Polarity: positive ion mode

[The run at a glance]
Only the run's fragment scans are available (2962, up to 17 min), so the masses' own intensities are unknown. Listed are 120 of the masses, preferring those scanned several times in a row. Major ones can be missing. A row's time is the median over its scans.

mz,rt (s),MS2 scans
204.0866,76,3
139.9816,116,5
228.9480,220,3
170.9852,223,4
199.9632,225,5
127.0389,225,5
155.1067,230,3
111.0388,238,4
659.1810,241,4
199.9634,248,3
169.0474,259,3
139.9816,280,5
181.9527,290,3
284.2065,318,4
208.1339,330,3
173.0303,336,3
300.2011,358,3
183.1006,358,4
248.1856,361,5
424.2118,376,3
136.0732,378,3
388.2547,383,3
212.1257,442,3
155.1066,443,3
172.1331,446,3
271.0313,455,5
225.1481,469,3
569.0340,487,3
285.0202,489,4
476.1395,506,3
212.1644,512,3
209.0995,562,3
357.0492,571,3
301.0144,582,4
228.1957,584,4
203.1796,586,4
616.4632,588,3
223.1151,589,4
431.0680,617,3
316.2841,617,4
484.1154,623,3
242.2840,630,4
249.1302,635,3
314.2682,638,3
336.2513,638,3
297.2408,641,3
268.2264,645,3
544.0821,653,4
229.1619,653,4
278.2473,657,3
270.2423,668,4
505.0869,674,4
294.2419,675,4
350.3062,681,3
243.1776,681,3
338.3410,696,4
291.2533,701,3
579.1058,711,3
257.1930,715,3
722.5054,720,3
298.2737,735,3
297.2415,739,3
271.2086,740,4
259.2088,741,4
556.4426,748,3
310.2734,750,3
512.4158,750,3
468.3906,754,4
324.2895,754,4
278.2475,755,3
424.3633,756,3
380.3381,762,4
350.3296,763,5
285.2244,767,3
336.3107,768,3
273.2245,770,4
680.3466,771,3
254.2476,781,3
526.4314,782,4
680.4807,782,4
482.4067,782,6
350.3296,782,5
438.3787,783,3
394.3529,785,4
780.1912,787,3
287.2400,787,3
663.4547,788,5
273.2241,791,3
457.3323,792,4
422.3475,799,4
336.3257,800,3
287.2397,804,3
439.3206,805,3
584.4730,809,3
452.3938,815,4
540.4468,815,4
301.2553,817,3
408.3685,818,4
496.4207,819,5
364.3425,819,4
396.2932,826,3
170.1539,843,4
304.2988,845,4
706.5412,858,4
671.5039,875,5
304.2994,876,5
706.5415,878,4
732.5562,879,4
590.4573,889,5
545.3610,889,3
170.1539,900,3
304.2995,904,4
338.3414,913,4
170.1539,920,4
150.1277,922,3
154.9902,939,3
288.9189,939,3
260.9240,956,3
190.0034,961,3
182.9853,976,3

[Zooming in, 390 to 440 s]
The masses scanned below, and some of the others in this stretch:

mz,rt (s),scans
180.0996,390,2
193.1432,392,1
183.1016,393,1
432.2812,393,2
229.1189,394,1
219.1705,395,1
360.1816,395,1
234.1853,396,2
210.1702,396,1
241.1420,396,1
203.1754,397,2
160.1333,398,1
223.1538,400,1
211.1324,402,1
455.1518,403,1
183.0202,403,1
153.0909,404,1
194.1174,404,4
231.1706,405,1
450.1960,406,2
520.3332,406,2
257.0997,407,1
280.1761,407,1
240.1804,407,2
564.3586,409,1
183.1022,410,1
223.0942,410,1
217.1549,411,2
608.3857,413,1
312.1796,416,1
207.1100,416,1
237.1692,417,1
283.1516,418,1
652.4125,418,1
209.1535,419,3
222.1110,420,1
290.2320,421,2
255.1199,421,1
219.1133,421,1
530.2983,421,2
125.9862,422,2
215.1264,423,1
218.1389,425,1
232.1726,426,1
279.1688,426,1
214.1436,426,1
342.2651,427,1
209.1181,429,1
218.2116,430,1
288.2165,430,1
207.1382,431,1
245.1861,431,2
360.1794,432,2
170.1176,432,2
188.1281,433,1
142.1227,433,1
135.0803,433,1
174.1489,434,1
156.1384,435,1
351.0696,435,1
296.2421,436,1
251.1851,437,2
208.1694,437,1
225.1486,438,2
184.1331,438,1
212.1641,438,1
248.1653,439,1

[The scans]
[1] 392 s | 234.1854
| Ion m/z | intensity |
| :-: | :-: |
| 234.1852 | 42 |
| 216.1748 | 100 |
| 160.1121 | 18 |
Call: C15H24NO+; most likely C15H23NO as [M+H]+. No structure assigned.
Peaks:
234.1852 C15H24NO+ precursor
216.1748 C15H22N+
160.1121 C11H14N+
Ranked candidates for C15H23NO [M+H]+:
0.10 Cananodine, Cc1ccc2c(n1)CC(C(C)(C)O)CCC2C
0.90 other

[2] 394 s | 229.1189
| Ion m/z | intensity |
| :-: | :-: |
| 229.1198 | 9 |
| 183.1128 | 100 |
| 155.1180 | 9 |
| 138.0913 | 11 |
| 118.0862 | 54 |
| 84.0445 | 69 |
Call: Formula C10H16N2O4, ion [M+H]+. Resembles Pyroglutamylvaline (C(=O)(O)C(NC(=O)C1CCC(=O)N1)C(C)C) but not peak for peak; possibly an isomer.
Peaks:
229.1198 C10H17N2O4+ precursor
183.1128 C9H15N2O2+
155.1180 C8H15N2O+
138.0913 C8H12NO+
118.0862 C5H12NO2+
84.0445 C4H6NO+

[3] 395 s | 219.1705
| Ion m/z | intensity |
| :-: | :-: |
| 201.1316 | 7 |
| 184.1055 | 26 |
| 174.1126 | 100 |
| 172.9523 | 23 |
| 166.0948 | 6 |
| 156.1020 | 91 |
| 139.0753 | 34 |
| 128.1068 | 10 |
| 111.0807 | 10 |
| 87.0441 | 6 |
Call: C10H23N2O3+; most likely C10H19NO3 as [M+NH4]+. No structure assigned.
Peaks:
174.1126 C8H16NO3+
156.1020 C8H14NO2+
128.1068 C7H14NO+
111.0807 C7H11O+
87.0441 C4H7O2+

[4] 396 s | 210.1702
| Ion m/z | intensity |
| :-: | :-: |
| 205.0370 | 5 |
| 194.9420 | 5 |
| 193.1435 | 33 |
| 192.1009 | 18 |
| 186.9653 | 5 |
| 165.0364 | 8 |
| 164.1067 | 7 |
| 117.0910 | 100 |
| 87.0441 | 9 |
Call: C9H24NO4+; most likely C9H20O4 as [M+NH4]+. No structure assigned.
Peaks:
193.1435 C9H21O4+
117.0910 C6H13O2+
87.0441 C4H7O2+
Ranked candidates for C9H20O4 [M+NH4]+:
0.12 1-[2-(2-hydroxypropoxy)propoxy]propan-2-ol, CC(O)COCC(C)OCC(C)O
0.08 3-[3-(3-hydroxypropoxy)propoxy]propan-1-ol, OCCCOCCCOCCCO
0.80 other

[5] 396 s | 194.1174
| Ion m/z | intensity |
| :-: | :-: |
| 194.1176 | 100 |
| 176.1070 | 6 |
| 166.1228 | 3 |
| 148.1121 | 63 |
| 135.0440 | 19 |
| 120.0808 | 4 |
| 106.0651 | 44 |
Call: C11H16NO2+; most likely C11H15NO2 as [M+H]+. No structure assigned.
Peaks:
194.1176 C11H16NO2+ precursor
176.1070 C11H14NO+
166.1228 C10H16NO+
148.1121 C10H14N+
135.0440 C8H7O2+
120.0808 C8H10N+
106.0651 C7H8N+

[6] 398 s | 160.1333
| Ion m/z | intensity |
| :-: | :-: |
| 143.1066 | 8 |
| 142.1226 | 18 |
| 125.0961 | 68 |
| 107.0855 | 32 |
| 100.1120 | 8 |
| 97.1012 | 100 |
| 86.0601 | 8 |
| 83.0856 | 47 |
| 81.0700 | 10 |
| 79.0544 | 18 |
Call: The ion is C8H18NO2+.
Peaks:
143.1066 C8H15O2+
142.1226 C8H16NO+
125.0961 C8H13O+
107.0855 C8H11+
100.1120 C6H14N+
97.1012 C7H13+
86.0601 C4H8NO+
83.0856 C6H11+
81.0700 C6H9+
79.0544 C6H7+

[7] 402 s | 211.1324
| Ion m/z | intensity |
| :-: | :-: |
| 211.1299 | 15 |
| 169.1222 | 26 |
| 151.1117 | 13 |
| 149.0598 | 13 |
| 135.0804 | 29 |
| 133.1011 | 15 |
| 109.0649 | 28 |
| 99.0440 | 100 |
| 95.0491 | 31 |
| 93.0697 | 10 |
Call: The ion is C12H19O3+.
Peaks:
169.1222 C10H17O2+
151.1117 C10H15O+
149.0598 C9H9O2+
135.0804 C9H11O+
133.1011 C10H13+
109.0649 C7H9O+
99.0440 C5H7O2+
95.0491 C6H7O+
93.0697 C7H9+

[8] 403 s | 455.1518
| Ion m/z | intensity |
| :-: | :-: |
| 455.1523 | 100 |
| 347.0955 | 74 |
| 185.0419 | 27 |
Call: C19H28NaO11+; most likely C19H28O11 as [M+Na]+. No structure assigned.
Peaks:
455.1523 C19H28NaO11+ precursor
185.0419 C6H10NaO5+
Ranked candidates for C19H28O11 [M+Na]+:
0.11 Cc1ccc(OC2OC(CO)C(O)C(O)C2OC2OC(CO)C(O)C(O)C2O)cc1 (in silico)
0.05 OCC1OC(OC2C(CO)OC(OCc3ccccc3)C(O)C2O)C(O)C(O)C1O
0.84 other

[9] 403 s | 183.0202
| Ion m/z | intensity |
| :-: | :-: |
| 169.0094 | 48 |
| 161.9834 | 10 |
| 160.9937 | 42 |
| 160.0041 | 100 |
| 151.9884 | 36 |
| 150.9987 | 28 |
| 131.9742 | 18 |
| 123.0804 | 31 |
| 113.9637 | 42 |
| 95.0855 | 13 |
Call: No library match. Formula: undetermined.

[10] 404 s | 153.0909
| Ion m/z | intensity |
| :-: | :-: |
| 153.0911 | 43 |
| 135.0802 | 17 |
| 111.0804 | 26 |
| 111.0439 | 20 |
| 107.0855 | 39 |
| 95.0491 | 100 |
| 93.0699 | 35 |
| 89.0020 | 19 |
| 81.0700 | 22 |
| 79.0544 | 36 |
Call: The ion is C9H13O2+.
Peaks:
153.0911 C9H13O2+ precursor
135.0802 C9H11O+
111.0804 C7H11O+
111.0439 C6H7O2+
107.0855 C8H11+
95.0491 C6H7O+
93.0699 C7H9+
81.0700 C6H9+
79.0544 C6H7+

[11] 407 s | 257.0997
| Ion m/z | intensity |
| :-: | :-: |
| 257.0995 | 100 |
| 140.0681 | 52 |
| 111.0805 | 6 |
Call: The ion is C10H18NaO6+. Another ion of the same compound would help confirm this.

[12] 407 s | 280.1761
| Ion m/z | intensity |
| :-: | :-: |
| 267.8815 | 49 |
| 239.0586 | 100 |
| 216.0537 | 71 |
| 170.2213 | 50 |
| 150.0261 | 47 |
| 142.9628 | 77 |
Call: Best ion formula, uncertain: C13H22N5O2+.

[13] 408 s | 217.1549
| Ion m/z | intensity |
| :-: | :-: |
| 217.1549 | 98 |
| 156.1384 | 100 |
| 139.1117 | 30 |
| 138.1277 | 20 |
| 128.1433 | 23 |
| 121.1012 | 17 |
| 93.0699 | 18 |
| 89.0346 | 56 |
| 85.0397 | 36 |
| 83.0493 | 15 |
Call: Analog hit: prima-1 | O=C1C2CCN(CC2)C1(CO)CO | [M+NH4]+ | delta +14.0157 | +CH2. So [M+NH4]+ of C10H17NO3. Treat the relationship as a lead only.
Peaks:
217.1549 C10H21N2O3+ precursor
156.1384 C9H18NO+
139.1117 C9H15O+
138.1277 C9H16N+
128.1433 C8H18N+
121.1012 C9H13+
93.0699 C7H9+
89.0346 C2H5N2O2+
85.0397 C3H5N2O+
83.0493 C5H7O+

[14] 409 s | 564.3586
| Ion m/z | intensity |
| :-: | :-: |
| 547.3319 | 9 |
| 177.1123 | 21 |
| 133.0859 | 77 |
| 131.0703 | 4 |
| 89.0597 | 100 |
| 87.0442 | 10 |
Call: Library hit: dodecaethylene glycol; C24H50O13; [M+NH4]+; O(CCO)CCOCCOCCOCCOCCOCCOCCOCCOCCOCCOCCO.
Peaks:
547.3319 C24H51O13+
177.1123 C8H17O4+
133.0859 C6H13O3+
131.0703 C6H11O3+
89.0597 C4H9O2+
87.0442 C4H7O2+

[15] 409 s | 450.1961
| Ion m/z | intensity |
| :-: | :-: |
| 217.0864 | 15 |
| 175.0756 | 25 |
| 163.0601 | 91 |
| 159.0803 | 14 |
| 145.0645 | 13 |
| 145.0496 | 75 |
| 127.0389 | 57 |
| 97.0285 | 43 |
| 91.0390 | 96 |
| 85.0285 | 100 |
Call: Elutes with scan 8, and together they fit one molecule, C19H28O11, as [M+Na]+ there and [M+NH4]+ here. So this ion is probably C19H32NO11+.
Peaks:
217.0864 C13H13O3+
175.0756 C11H11O2+
163.0601 C6H11O5+
159.0803 C11H11O+
145.0645 C10H9O+
145.0496 C6H9O4+
127.0389 C6H7O3+
97.0285 C5H5O2+
91.0390 C3H7O3+
85.0285 C4H5O2+

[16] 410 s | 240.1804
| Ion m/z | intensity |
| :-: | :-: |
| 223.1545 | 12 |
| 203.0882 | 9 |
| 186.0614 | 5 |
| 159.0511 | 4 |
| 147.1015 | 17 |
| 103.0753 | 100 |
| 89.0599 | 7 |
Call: Tetraglyme, COCCOCCOCCOCCOC; C10H22O5, [M+NH4]+. No standard was run. Likely class: Organooxygen compounds.
Peaks:
223.1545 C10H23O5+
147.1015 C7H15O3+
103.0753 C5H11O2+
89.0599 C4H9O2+
Ranked candidates for C10H22O5 [M+NH4]+:
0.96 Tetraglyme, COCCOCCOCCOCCOC
0.04 other

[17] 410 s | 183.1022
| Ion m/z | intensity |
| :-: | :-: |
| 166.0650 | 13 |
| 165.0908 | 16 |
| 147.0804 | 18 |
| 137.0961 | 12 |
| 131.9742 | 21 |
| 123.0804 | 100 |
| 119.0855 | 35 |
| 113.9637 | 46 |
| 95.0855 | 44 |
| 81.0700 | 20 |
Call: The ion is C10H15O3+.
Peaks:
165.0908 C10H13O2+
147.0804 C10H11O+
137.0961 C9H13O+
123.0804 C8H11O+
119.0855 C9H11+
95.0855 C7H11+
81.0700 C6H9+

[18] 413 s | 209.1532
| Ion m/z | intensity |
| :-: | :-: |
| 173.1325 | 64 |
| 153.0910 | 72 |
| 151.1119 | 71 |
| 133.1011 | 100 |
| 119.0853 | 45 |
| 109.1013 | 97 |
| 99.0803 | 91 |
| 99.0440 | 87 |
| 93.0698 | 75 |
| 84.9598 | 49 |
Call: The ion is C13H21O2+.
Peaks:
173.1325 C13H17+
153.0910 C9H13O2+
151.1119 C10H15O+
133.1011 C10H13+
119.0853 C9H11+
109.1013 C8H13+
99.0803 C6H11O+
99.0440 C5H7O2+
93.0698 C7H9+

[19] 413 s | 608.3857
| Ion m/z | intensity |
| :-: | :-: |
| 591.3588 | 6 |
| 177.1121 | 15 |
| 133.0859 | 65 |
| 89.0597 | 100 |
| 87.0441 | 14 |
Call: Level 3: C26H54O14 | [M+NH4]+ | HO-PEG13-OH or isomer | C(COCCO)OCCOCCOCCOCCOCCOCCOCCOCCOCCOCCOCCO.
Peaks:
177.1121 C8H17O4+
133.0859 C6H13O3+
89.0597 C4H9O2+
87.0441 C4H7O2+

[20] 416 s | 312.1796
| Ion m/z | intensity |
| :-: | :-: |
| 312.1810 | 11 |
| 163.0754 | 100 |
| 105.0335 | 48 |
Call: Best ion formula, uncertain: C16H26NO5+.
Peaks:
312.1810 C16H26NO5+ precursor
163.0754 C10H11O2+
105.0335 C7H5O+

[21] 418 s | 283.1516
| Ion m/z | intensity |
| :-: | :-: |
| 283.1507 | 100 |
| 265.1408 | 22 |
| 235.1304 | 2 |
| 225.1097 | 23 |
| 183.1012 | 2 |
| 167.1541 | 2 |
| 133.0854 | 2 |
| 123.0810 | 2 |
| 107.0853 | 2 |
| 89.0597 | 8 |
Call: C13H24NaO5+; most likely C13H24O5 as [M+Na]+. No structure assigned.
Peaks:
283.1507 C13H24NaO5+ precursor
265.1408 C13H22NaO4+
235.1304 C12H20NaO3+
225.1097 C10H18NaO4+
183.1012 C10H15O3+
133.0854 C6H13O3+
123.0810 C8H11O+
107.0853 C8H11+
89.0597 C4H9O2+

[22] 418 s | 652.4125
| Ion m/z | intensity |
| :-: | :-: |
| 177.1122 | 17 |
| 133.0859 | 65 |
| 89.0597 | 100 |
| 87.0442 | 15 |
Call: [M+NH4]+ of C28H58O15. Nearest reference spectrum HO-PEG14-OH, OCCOCCOCCOCCOCCOCCOCCOCCOCCOCCOCCOCCOCCOCCO; the fit is partial, so an isomer is as likely.
Peaks:
177.1122 C8H17O4+
133.0859 C6H13O3+
89.0597 C4H9O2+
87.0442 C4H7O2+

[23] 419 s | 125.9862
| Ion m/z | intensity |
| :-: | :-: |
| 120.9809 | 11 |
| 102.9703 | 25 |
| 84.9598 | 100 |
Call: Likely calcium adduct ion: CaC3H4NO2+.

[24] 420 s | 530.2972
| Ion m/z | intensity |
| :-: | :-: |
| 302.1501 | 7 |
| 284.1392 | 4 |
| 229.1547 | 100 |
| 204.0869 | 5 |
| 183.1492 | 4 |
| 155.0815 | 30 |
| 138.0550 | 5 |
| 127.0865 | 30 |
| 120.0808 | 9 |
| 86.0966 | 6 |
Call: C27H40N5O6+; most likely C27H39N5O6 as [M+H]+. No structure assigned.
Peaks:
302.1501 C16H20N3O3+
284.1392 C16H18N3O2+
229.1547 C11H21N2O3+
183.1492 C10H19N2O+
155.0815 C7H11N2O2+
138.0550 C7H8NO2+
127.0865 C6H11N2O+
120.0808 C8H10N+
86.0966 C5H12N+
Ranked candidates for C27H39N5O6 [M+H]+:
0.49 CCC(C)C(NC(=O)C1CCCN1C(=O)C(Cc1ccccc1)NC(=O)C1CCCN1C(=O)CN)C(=O)O
0.21 CC(C)CC(NC(=O)C1CCCN1C(=O)C(Cc1ccccc1)NC(=O)C1CCCN1C(=O)CN)C(=O)O
0.30 other

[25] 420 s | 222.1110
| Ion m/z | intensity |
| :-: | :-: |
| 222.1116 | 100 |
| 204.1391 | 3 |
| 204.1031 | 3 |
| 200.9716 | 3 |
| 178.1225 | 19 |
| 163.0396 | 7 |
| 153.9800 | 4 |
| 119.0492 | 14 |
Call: C12H16NO3+; most likely C12H15NO3 as [M+H]+. No structure assigned.
Peaks:
222.1116 C12H16NO3+ precursor
204.1031 C12H14NO2+
178.1225 C11H16NO+
163.0396 C9H7O3+
119.0492 C8H7O+

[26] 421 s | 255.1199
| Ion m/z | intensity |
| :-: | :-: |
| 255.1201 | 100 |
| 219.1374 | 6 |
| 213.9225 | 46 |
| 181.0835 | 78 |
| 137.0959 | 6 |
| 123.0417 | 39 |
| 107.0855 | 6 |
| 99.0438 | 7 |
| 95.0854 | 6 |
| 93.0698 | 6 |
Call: C11H20NaO5+; most likely C11H20O5 as [M+Na]+. No structure assigned.
Peaks:
255.1201 C11H20NaO5+ precursor
181.0835 C8H14NaO3+
137.0959 C9H13O+
123.0417 C5H8NaO2+
107.0855 C8H11+
99.0438 C5H7O2+
95.0854 C7H11+
93.0698 C7H9+

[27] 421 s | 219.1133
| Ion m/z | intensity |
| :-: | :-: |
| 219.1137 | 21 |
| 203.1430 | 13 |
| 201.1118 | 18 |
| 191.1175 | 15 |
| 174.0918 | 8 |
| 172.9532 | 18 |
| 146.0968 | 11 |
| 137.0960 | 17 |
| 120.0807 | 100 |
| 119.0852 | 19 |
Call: C12H15N2O2+; most likely C12H14N2O2 as [M+H]+. No structure assigned.
Peaks:
219.1137 C12H15N2O2+ precursor
191.1175 C11H15N2O+
174.0918 C11H12NO+
146.0968 C10H12N+
137.0960 C9H13O+
120.0807 C8H10N+
119.0852 C9H11+
Ranked candidates for C12H14N2O2 [M+H]+:
0.10 Cyclo(L-Phe-Ala), CC1NC(=O)C(Cc2ccccc2)NC1=O
0.90 other

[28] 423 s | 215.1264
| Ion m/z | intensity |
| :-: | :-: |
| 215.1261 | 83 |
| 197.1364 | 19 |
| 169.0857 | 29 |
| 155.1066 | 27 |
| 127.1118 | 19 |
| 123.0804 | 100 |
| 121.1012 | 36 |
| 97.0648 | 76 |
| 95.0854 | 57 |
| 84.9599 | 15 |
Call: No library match. Ranked ion formulas (unconfirmed): C11H19O4+, score 0.67. If C11H19O4+: fragments: 169.0857 C9H13O3+, 155.1066 C9H15O2+, 127.1118 C8H15O+, 123.0804 C8H11O+, 121.1012 C9H13+, 97.0648 C6H9O+, 95.0854 C7H11+. Losses from the precursor: C2H6O to 169.0857.

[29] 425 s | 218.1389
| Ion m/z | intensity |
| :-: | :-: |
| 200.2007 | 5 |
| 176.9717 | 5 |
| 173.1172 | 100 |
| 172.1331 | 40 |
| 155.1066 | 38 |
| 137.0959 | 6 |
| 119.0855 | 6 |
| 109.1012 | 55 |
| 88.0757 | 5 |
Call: The ion is C10H20NO4+.
Peaks:
173.1172 C9H17O3+
172.1331 C9H18NO2+
155.1066 C9H15O2+
137.0959 C9H13O+
119.0855 C9H11+
109.1012 C8H13+

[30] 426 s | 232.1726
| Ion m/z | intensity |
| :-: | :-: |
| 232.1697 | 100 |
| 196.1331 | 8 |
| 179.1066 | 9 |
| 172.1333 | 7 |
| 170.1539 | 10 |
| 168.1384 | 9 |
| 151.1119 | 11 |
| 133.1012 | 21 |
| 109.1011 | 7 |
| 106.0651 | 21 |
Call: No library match. Formula: undetermined.

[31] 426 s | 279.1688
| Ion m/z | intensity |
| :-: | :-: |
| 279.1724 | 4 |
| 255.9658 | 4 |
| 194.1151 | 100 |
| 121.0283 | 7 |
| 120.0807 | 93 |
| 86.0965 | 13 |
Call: C15H23N2O3+; most likely C15H22N2O3 as [M+H]+. No structure assigned. This scan alone may not settle the call.
Peaks:
279.1724 C15H23N2O3+ precursor
121.0283 C7H5O2+
120.0807 C8H10N+
86.0965 C5H12N+

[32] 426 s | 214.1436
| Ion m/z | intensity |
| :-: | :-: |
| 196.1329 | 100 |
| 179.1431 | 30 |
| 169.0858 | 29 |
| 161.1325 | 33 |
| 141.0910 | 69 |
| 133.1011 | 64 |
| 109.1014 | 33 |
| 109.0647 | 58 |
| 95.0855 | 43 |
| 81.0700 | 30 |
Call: The ion is C11H20NO3+.
Peaks:
196.1329 C11H18NO2+
169.0858 C9H13O3+
141.0910 C8H13O2+
133.1011 C10H13+
109.1014 C8H13+
109.0647 C7H9O+
95.0855 C7H11+
81.0700 C6H9+

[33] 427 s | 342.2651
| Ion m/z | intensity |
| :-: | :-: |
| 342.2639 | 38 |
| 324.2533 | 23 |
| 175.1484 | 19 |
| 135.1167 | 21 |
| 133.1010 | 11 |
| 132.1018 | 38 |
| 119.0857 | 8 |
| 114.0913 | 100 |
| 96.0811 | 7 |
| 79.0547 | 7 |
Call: The ion is C19H36NO4+.
Peaks:
342.2639 C19H36NO4+ precursor
324.2533 C19H34NO3+
175.1484 C13H19+
135.1167 C10H15+
133.1010 C10H13+
132.1018 C6H14NO2+
119.0857 C9H11+
114.0913 C6H12NO+
96.0811 C6H10N+
79.0547 C6H7+

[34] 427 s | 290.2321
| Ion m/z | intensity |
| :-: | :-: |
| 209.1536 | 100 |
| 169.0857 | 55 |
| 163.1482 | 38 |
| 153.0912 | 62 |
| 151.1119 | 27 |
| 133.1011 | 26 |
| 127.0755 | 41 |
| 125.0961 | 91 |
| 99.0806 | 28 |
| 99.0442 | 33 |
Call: Best ion formula, uncertain: C15H32NO4+.
Peaks:
209.1536 C13H21O2+
163.1482 C12H19+
153.0912 C9H13O2+
151.1119 C10H15O+
133.1011 C10H13+
127.0755 C7H11O2+
125.0961 C8H13O+
99.0806 C6H11O+
99.0442 C5H7O2+

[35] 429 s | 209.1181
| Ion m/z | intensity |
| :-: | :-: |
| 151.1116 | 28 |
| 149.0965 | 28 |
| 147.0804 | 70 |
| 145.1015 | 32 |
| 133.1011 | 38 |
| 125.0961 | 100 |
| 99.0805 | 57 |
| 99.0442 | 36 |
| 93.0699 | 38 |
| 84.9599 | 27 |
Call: The ion is C12H17O3+.
Peaks:
151.1116 C10H15O+
149.0965 C10H13O+
147.0804 C10H11O+
145.1015 C11H13+
133.1011 C10H13+
125.0961 C8H13O+
99.0805 C6H11O+
99.0442 C5H7O2+
93.0699 C7H9+

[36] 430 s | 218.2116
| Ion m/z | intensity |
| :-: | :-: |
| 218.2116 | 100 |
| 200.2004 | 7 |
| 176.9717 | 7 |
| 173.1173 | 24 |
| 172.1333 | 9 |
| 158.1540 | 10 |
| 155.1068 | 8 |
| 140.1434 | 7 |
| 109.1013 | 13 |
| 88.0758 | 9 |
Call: Best ion formula, uncertain: C12H28NO2+.

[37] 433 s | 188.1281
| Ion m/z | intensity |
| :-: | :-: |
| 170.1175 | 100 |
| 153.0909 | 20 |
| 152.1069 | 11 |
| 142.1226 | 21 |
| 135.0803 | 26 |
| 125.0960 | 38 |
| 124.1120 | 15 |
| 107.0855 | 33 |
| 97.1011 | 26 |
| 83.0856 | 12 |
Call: [M+H]+ of C9H17NO3; best candidate, uncertain: 9-amino-9-oxononanoic acid, NC(=O)CCCCCCCC(=O)O.
Peaks:
170.1175 C9H16NO2+
153.0909 C9H13O2+
152.1069 C9H14NO+
142.1226 C8H16NO+
135.0803 C9H11O+
125.0960 C8H13O+
124.1120 C8H14N+
107.0855 C8H11+
97.1011 C7H13+
83.0856 C6H11+
Ranked candidates for C9H17NO3 [M+H]+:
0.53 9-amino-9-oxononanoic acid, NC(=O)CCCCCCCC(=O)O
0.07 8-amino-7-oxononanoic acid, CC(N)C(=O)CCCCCC(=O)O
0.05 8-amino-2-methyl-8-oxooctanoic acid, CC(CCCCCC(N)=O)C(=O)O
0.35 other

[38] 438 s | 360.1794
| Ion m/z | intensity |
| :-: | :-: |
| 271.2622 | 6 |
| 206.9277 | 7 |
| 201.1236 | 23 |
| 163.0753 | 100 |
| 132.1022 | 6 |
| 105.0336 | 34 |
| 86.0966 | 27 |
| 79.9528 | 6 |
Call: The ion is C20H26NO5+. Likely class: Benzene and substituted derivatives.
Peaks:
163.0753 C10H11O2+
105.0336 C7H5O+

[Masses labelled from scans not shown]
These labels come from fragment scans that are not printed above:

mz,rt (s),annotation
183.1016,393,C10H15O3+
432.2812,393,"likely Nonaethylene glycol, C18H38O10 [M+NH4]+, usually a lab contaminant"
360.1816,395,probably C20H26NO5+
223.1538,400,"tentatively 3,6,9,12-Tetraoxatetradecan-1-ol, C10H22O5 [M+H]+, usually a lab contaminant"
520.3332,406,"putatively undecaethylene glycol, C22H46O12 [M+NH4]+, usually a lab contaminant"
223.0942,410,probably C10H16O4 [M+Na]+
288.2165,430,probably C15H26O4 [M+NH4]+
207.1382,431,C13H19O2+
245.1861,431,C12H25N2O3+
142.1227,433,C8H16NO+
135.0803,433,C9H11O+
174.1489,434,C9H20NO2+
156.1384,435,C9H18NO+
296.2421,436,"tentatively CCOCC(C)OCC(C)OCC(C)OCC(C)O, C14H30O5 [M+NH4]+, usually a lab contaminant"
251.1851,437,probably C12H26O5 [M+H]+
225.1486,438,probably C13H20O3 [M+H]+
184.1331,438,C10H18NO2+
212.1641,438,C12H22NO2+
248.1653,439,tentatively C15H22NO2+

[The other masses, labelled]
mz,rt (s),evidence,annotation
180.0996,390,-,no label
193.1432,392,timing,probably [M+H]+ of the molecule that gives 210.1702 (C9H20O4)
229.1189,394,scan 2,"tentatively Pyroglutamylvaline or an isomer, C10H16N2O4 [M+H]+"
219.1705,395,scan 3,probably C10H19NO3 [M+NH4]+
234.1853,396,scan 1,probably C15H23NO [M+H]+
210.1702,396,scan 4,probably C9H20O4 [M+NH4]+
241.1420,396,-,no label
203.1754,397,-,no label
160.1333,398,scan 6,C8H18NO2+
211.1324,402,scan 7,C12H19O3+
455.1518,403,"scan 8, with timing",probably [M+Na]+ of the molecule that gives 450.1960 (C19H28O11)
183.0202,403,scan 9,no label
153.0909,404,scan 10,C9H13O2+
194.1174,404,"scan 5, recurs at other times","probably C11H15NO2 [M+H]+ (perhaps background, or a peak's tail)"
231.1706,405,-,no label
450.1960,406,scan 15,probably C19H28O11 [M+NH4]+
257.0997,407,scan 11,probably C10H18NaO6+
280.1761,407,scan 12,tentatively C13H22N5O2+
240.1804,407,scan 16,"Tetraglyme, C10H22O5 [M+NH4]+, usually a lab contaminant"
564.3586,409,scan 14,"putatively dodecaethylene glycol, C24H50O13 [M+NH4]+, usually a lab contaminant"
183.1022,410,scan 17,C10H15O3+
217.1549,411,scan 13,probably C10H17NO3 [M+NH4]+
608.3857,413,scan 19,"tentatively HO-PEG13-OH or an isomer, C26H54O14 [M+NH4]+, usually a lab contaminant"
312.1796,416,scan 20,tentatively C16H26NO5+
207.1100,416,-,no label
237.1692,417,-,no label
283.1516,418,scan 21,probably C13H24O5 [M+Na]+
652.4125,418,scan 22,"tentatively HO-PEG14-OH or an isomer, C28H58O15 [M+NH4]+, usually a lab contaminant"
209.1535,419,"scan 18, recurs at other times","C13H21O2+ (perhaps background, or a peak's tail)"
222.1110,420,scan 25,probably C12H15NO3 [M+H]+
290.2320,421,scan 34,tentatively C15H32NO4+
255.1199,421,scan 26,probably C11H20O5 [M+Na]+
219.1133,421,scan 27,probably C12H14N2O2 [M+H]+
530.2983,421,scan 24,probably C27H39N5O6 [M+H]+
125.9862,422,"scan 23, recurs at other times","probably a calcium adduct ion (perhaps background, or a peak's tail)"
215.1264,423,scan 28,no label
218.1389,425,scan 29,C10H20NO4+
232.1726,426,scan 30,no label
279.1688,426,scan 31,probably C15H22N2O3 [M+H]+
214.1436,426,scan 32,C11H20NO3+
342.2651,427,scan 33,C19H36NO4+
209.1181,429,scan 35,C12H17O3+
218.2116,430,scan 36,tentatively C12H28NO2+
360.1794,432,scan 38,C20H26NO5+
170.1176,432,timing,probably [M+H-H2O]+ of the molecule that gives 188.1281 (tentatively 9-amino-9-oxononanoic acid)
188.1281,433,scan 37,"tentatively 9-amino-9-oxononanoic acid, C9H17NO3 [M+H]+"
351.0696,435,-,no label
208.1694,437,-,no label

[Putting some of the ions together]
- At 396 s, 2 masses probably come from one molecule, C9H20O4: 210.1702 [M+NH4]+ and 193.1432 [M+H]+.
- At 406 s, 2 masses probably come from one molecule, C19H28O11: 450.1960 [M+NH4]+ and 455.1518 [M+Na]+.
- At 433 s, 2 masses probably come from one molecule, tentatively 9-amino-9-oxononanoic acid (C9H17NO3): 188.1281 [M+H]+ and 170.1176 [M+H-H2O]+.